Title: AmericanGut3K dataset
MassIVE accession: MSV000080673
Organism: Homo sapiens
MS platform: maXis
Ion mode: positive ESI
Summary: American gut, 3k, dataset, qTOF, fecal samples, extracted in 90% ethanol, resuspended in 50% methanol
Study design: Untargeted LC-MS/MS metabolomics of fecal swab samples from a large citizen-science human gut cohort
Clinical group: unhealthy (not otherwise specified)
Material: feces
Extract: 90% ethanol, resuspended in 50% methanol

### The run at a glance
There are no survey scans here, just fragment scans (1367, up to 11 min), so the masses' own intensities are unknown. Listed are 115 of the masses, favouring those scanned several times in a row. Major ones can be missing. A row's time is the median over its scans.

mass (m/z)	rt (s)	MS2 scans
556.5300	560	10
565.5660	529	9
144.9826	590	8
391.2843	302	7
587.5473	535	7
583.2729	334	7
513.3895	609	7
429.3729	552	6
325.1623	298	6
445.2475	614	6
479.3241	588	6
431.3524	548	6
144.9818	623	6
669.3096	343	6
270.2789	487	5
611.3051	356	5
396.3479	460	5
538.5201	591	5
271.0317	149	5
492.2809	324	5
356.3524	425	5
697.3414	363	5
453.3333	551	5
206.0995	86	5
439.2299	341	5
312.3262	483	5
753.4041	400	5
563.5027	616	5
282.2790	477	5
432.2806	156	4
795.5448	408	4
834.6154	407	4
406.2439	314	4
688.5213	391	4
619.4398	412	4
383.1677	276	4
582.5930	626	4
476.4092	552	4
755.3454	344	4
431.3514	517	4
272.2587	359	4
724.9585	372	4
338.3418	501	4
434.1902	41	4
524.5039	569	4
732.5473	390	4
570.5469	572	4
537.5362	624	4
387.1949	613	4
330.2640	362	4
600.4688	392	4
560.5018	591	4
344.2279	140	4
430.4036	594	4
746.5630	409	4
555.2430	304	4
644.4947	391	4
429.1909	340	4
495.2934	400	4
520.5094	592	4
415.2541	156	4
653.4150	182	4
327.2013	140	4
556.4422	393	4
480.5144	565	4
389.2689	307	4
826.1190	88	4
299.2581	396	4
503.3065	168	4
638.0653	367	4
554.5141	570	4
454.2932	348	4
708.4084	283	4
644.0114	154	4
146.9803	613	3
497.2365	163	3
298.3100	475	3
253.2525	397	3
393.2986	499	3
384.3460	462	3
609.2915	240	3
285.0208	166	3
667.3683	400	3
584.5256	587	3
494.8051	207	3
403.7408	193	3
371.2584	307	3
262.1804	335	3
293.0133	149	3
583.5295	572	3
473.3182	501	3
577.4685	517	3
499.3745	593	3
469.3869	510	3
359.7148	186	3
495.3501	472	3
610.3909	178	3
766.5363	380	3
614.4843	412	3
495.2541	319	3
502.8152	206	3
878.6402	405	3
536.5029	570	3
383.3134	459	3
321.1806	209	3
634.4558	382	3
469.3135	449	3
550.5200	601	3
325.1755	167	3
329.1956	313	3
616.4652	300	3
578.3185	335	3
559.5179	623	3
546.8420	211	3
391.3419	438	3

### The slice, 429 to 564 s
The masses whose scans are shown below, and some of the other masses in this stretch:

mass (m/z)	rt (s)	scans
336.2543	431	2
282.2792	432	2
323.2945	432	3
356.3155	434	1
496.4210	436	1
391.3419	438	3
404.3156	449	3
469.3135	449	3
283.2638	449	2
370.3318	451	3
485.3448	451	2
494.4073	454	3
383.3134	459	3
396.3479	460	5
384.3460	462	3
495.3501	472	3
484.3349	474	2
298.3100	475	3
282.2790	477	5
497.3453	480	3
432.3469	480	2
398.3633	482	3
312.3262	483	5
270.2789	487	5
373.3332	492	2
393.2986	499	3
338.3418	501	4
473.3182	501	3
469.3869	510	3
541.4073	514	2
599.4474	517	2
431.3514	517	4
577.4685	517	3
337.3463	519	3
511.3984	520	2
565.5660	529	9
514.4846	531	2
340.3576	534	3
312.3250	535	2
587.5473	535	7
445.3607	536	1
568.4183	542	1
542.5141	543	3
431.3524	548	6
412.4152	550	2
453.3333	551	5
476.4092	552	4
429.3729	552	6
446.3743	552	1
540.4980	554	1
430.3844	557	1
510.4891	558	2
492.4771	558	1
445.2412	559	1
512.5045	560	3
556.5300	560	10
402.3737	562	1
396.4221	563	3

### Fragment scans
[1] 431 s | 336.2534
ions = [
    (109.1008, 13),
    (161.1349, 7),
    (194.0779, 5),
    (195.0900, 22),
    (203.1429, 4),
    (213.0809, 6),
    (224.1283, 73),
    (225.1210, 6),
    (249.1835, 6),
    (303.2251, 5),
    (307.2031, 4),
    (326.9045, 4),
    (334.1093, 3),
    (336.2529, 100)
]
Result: Ion formula C20H34NO3+; adduct and structure open.
Assigned peaks: 109.1008 C8H13+; 195.0900 C10H13NO3+•; 203.1429 C14H19O+ (C6H15NO2 lost); 224.1283 C12H18NO3+ (C8H16 lost); 249.1835 C16H25O2+ (C4H9NO lost); 336.2529 C20H34NO3+ precursor

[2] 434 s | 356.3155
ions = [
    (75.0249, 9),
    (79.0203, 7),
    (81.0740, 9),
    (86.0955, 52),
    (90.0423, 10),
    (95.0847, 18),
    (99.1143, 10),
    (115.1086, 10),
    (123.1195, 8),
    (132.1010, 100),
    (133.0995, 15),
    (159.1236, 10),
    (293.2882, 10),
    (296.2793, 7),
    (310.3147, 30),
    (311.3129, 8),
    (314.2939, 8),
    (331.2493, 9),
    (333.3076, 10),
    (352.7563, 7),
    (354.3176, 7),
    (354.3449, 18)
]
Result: C21H42NO3+; most likely C21H41NO3 as [M+H]+. No structure assigned. Likely class: Carboxylic acids and derivatives.
Assigned peaks: 86.0955 C5H12N+; 95.0847 C7H11+; 132.1010 C6H14NO2+
Chance of each structure for C21H41NO3 [M+H]+: 3-methyl-2-(pentadecanoylamino)pentanoic acid, CCCCCCCCCCCCCCC(=O)NC(C(=O)O)C(C)CC (0.20); 4-methyl-2-(pentadecanoylamino)pentanoic acid, CCCCCCCCCCCCCCC(=O)NC(CC(C)C)C(=O)O (in silico) (0.04); not listed (0.76)

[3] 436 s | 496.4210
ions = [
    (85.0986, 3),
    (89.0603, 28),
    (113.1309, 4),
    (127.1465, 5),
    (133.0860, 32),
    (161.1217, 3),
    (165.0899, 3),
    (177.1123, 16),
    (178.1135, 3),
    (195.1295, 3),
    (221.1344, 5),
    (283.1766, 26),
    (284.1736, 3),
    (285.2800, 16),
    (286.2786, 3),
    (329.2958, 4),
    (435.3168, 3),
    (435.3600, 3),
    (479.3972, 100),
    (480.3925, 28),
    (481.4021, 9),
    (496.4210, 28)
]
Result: Ion formula C26H58NO7+; adduct and structure open.
Assigned peaks: 283.1766 C12H27O7+; 479.3972 C26H55O7+ (NH3 lost); 480.3925 C25H54NO7+ (CH4 lost); 496.4210 C26H58NO7+ precursor

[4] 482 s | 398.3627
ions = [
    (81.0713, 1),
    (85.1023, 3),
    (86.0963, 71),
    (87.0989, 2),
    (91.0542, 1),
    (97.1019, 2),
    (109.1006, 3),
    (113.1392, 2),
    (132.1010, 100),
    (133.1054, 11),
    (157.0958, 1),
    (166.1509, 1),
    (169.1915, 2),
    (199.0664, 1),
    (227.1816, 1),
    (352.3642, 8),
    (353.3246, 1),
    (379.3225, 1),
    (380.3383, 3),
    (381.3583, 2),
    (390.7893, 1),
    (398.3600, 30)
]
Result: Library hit: CCCCCCCCCCCCCCCCCC(=O)NC(CC(C)C)C(=O)O; C24H47NO3; [M+H]+. Chain, branch and double-bond positions are not determined.
Assigned peaks: 86.0963 C5H12N+; 97.1019 C7H13+; 109.1006 C8H13+; 132.1010 C6H14NO2+; 398.3600 C24H48NO3+ precursor

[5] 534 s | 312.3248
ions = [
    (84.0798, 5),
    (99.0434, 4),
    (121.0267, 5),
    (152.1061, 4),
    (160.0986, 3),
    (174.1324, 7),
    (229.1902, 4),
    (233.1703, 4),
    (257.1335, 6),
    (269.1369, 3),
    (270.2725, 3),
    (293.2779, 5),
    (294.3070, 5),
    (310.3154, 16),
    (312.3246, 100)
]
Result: Best ion formula, uncertain: C20H42NO+. This scan alone may not settle the call.

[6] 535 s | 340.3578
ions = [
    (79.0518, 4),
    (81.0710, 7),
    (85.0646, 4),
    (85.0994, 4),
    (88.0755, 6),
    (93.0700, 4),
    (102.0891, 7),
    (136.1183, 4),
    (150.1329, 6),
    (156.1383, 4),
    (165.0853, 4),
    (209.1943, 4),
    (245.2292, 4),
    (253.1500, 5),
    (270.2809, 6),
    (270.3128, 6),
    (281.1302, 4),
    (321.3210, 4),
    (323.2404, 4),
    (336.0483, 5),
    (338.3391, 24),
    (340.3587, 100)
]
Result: Best ion formula, uncertain: C22H46NO+. This scan alone may not settle the call.

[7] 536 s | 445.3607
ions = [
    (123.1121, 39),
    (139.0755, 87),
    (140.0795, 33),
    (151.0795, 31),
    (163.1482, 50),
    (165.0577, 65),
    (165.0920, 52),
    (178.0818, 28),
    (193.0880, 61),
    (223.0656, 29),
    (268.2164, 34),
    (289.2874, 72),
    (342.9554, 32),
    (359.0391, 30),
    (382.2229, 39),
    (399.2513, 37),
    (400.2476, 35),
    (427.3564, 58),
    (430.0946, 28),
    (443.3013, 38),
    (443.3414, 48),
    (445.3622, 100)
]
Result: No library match. Formula: undetermined. Fragments with one fitting formula: 165.0920 C10H13O2+, 163.1482 C12H19+.

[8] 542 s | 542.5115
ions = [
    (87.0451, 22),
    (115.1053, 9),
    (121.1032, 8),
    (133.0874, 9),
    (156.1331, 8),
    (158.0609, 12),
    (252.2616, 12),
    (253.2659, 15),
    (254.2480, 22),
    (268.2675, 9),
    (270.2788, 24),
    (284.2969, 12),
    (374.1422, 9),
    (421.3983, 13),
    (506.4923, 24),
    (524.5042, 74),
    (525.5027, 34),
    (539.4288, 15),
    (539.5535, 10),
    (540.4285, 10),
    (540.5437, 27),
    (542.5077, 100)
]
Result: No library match. Formula: undetermined. Losses from the precursor: 2 H2O to 506.4923. Fragments with one fitting formula: 87.0451 C4H7O2+.

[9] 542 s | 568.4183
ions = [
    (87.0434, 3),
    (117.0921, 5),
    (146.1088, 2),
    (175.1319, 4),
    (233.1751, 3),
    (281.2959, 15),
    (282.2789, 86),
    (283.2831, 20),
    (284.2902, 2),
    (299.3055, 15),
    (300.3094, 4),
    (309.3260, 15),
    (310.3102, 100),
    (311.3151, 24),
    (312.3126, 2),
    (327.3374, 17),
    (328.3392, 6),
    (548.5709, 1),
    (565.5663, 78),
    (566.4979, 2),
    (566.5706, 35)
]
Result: Best ion formula, uncertain: C32H58NO7+. This scan alone may not settle the call.

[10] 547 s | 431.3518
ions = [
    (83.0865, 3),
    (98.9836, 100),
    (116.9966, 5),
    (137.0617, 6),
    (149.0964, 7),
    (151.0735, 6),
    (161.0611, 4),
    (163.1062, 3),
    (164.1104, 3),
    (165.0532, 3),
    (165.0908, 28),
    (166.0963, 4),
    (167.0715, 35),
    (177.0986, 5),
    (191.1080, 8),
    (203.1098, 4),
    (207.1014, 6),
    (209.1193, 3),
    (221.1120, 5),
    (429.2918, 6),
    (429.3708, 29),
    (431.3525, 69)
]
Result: Best ion formula, uncertain: C28H47O3+. This scan alone may not settle the call.

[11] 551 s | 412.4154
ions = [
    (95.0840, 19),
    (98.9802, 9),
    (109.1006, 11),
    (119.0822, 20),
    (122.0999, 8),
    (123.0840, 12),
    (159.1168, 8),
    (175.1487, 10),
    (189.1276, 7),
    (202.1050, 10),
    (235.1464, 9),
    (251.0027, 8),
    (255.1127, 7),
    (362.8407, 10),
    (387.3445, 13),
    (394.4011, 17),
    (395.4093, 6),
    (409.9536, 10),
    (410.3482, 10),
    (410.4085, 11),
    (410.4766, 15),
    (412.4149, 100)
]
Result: Best ion formula, uncertain: C26H54NO2+.

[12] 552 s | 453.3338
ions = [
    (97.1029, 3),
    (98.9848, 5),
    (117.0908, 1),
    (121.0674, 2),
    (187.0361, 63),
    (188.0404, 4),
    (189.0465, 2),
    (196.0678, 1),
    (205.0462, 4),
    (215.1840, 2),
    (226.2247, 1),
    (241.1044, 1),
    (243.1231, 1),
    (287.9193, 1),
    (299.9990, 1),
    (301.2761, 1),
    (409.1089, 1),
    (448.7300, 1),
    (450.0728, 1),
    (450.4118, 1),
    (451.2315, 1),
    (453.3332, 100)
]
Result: Best ion formula, uncertain: C30H45O3+. This scan alone may not settle the call.

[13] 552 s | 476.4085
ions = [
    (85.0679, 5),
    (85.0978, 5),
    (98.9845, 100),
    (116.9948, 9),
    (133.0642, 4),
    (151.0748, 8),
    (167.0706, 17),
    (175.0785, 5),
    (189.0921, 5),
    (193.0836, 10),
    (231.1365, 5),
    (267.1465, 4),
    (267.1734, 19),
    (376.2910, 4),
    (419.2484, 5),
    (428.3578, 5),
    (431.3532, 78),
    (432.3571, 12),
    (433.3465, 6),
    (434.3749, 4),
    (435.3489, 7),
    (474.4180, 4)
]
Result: Best ion formula, uncertain: C30H54NO3+. This scan alone may not settle the call. Some main peaks are unassigned, so the spectrum may be mixed.

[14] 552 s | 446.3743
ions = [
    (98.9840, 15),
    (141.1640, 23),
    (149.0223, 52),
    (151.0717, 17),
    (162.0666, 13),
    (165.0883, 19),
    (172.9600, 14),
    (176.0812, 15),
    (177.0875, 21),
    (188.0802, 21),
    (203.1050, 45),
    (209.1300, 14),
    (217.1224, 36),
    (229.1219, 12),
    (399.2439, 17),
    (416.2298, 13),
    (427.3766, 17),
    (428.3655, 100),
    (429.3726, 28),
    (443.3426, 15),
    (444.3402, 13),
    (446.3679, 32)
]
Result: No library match. Formula: undetermined. Losses from the precursor: H2O to 428.3655. Fragments with one fitting formula: 141.1640 C10H21+.

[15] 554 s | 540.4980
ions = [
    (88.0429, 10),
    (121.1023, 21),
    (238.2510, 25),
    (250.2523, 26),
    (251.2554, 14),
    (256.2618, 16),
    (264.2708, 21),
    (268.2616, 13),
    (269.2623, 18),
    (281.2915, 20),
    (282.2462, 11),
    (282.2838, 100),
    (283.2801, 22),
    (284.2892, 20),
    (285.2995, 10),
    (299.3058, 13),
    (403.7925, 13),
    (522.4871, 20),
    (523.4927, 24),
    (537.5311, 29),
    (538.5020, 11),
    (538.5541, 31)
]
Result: Ion formula C33H66NO4+; adduct and structure open. Some main peaks are unassigned, so the spectrum may be mixed.

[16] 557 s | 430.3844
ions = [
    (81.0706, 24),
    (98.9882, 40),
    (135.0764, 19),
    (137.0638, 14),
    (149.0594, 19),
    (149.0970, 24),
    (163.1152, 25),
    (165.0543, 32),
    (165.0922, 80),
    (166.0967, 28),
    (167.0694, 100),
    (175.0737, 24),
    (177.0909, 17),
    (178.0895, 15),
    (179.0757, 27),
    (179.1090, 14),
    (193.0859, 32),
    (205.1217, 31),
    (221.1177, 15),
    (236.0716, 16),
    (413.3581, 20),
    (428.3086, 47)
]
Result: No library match. Formula: undetermined. Losses from the precursor: NH3 to 413.3581. Fragments with one fitting formula: 149.0970 C10H13O+, 81.0706 C6H9+.

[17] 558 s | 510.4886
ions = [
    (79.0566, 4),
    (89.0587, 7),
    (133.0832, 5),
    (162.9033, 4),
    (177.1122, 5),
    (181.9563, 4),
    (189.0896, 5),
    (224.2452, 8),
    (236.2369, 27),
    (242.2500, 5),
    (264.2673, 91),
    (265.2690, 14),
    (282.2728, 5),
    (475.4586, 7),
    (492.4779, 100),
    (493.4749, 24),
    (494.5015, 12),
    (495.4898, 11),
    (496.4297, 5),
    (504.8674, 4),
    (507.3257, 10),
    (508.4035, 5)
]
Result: C32H64NO3+; most likely C32H63NO3 as [M+H]+. No structure assigned. Likely class: Sphingolipids. This scan alone may not settle the call.
Assigned peaks: 236.2369 C16H30N+; 264.2673 C18H34N+; 492.4779 C32H62NO2+ (H2O lost)

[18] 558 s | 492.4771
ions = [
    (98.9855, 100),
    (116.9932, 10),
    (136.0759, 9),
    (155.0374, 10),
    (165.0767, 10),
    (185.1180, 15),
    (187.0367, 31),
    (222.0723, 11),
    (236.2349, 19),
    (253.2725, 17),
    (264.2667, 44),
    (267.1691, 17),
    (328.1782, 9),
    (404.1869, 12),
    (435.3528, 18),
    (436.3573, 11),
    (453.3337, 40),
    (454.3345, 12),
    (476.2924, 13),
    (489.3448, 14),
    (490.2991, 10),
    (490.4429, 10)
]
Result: Ion formula C32H62NO2+; adduct and structure open. This scan alone may not settle the call. Some main peaks are unassigned, so the spectrum may be mixed.

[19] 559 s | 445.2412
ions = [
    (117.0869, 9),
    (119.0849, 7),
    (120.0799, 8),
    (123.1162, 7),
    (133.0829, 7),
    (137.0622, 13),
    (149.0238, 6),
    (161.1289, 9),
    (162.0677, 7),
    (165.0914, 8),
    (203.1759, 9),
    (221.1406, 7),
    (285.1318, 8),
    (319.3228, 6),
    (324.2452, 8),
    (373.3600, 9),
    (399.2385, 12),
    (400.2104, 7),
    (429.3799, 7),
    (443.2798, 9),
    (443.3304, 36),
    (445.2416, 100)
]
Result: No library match. Formula: undetermined. Fragments with one fitting formula: 123.1162 C9H15+, 119.0849 C9H11+.

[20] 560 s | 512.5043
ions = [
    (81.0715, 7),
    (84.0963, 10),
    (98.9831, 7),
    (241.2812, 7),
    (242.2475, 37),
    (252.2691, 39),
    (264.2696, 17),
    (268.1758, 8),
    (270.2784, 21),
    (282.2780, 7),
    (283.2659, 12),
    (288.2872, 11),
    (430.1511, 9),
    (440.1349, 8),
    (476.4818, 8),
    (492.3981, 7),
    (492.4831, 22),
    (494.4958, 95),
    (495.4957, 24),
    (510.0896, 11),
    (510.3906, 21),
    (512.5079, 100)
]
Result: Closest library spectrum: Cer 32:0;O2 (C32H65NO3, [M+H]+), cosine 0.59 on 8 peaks; too weak to name it. Tentative formulas, best first: C32H66NO3+, score 0.91. If right, neutral C32H65NO3, [M+H]+. Under C32H66NO3+: fragment formulas: 494.4958 C32H64NO2+, 476.4818 C32H62NO+, 282.2780 C18H36NO+, 270.2784 C17H36NO+, 264.2696 C18H34N+, 252.2691 C17H34N+, 242.2475 C15H32NO+. Losses from the precursor: H2O to 494.4958.

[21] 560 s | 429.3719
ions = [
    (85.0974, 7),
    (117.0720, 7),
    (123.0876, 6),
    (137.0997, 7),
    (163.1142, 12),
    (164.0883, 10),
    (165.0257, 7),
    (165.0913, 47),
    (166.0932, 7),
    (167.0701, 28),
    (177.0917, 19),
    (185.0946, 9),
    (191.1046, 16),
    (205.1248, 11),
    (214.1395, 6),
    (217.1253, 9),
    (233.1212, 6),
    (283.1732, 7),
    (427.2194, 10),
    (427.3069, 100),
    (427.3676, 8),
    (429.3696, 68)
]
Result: Best ion formula, uncertain: C29H49O2+.

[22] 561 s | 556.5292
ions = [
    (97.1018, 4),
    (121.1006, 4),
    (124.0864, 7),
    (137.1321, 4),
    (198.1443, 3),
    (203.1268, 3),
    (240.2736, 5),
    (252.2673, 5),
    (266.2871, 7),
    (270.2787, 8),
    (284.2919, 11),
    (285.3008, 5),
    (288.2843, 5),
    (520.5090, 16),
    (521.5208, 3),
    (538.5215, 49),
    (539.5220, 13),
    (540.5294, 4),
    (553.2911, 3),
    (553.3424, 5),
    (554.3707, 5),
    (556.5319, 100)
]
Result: Tentatively the lipid Cer 34:0;O3 (C34H69NO4, [M+H]+). This scan alone may not settle the call.
Assigned peaks: 97.1018 C7H13+; 121.1006 C9H13+; 137.1321 C10H17+; 203.1268 C10H19O4+; 252.2673 C17H34N+; 270.2787 C17H36NO+; 520.5090 C34H66NO2+ (2 H2O lost); 538.5215 C34H68NO3+ (H2O lost); 556.5319 C34H70NO4+ precursor

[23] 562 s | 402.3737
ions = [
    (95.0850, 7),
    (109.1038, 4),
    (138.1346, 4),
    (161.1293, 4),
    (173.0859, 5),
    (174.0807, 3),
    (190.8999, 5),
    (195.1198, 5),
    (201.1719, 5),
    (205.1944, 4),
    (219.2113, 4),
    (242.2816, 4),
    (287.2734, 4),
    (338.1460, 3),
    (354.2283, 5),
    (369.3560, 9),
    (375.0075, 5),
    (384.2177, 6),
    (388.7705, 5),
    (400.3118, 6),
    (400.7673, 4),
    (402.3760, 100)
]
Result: Best ion formula, uncertain: C27H48NO+. This scan alone may not settle the call.

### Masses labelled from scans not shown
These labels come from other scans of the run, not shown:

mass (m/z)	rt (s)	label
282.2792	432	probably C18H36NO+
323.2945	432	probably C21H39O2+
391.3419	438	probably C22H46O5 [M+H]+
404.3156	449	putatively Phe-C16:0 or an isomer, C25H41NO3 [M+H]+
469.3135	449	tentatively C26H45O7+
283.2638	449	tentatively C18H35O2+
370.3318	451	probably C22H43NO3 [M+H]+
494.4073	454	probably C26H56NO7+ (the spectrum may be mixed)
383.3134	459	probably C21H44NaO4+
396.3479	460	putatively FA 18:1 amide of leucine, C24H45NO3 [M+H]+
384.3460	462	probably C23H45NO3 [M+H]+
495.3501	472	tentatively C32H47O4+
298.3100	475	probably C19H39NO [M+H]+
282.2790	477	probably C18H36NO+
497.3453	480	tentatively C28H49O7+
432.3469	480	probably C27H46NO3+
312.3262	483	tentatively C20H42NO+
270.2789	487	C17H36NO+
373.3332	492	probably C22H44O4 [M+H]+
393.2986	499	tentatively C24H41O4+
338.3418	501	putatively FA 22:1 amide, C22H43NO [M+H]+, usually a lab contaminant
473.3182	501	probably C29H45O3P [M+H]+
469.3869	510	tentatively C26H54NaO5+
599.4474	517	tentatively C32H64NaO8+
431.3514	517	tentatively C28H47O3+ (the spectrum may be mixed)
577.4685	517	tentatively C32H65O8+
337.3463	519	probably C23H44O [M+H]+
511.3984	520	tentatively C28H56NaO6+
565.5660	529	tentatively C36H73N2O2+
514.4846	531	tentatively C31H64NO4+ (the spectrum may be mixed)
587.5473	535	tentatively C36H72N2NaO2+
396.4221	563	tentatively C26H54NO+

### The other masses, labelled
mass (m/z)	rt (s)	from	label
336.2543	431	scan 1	C20H34NO3+
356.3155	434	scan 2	probably C21H41NO3 [M+H]+
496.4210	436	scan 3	C26H58NO7+
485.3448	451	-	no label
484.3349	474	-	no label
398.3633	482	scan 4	putatively CCCCCCCCCCCCCCCCCC(=O)NC(CC(C)C)C(=O)O or an isomer, C24H47NO3 [M+H]+
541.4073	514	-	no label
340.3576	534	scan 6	tentatively C22H46NO+
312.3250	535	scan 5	tentatively C20H42NO+
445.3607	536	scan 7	no label
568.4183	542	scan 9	tentatively C32H58NO7+
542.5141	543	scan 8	no label
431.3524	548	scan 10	tentatively C28H47O3+
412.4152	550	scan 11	tentatively C26H54NO2+
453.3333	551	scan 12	tentatively C30H45O3+
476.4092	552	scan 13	tentatively C30H54NO3+ (the spectrum may be mixed)
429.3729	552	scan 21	tentatively C29H49O2+
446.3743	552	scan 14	no label
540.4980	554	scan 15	probably C33H66NO4+ (the spectrum may be mixed)
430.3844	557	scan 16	no label
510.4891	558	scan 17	probably C32H63NO3 [M+H]+
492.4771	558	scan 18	probably C32H62NO2+ (the spectrum may be mixed)
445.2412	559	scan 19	no label
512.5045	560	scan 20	no label
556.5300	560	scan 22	tentatively Cer 34:0;O3, C34H69NO4 [M+H]+
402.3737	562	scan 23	tentatively C27H48NO+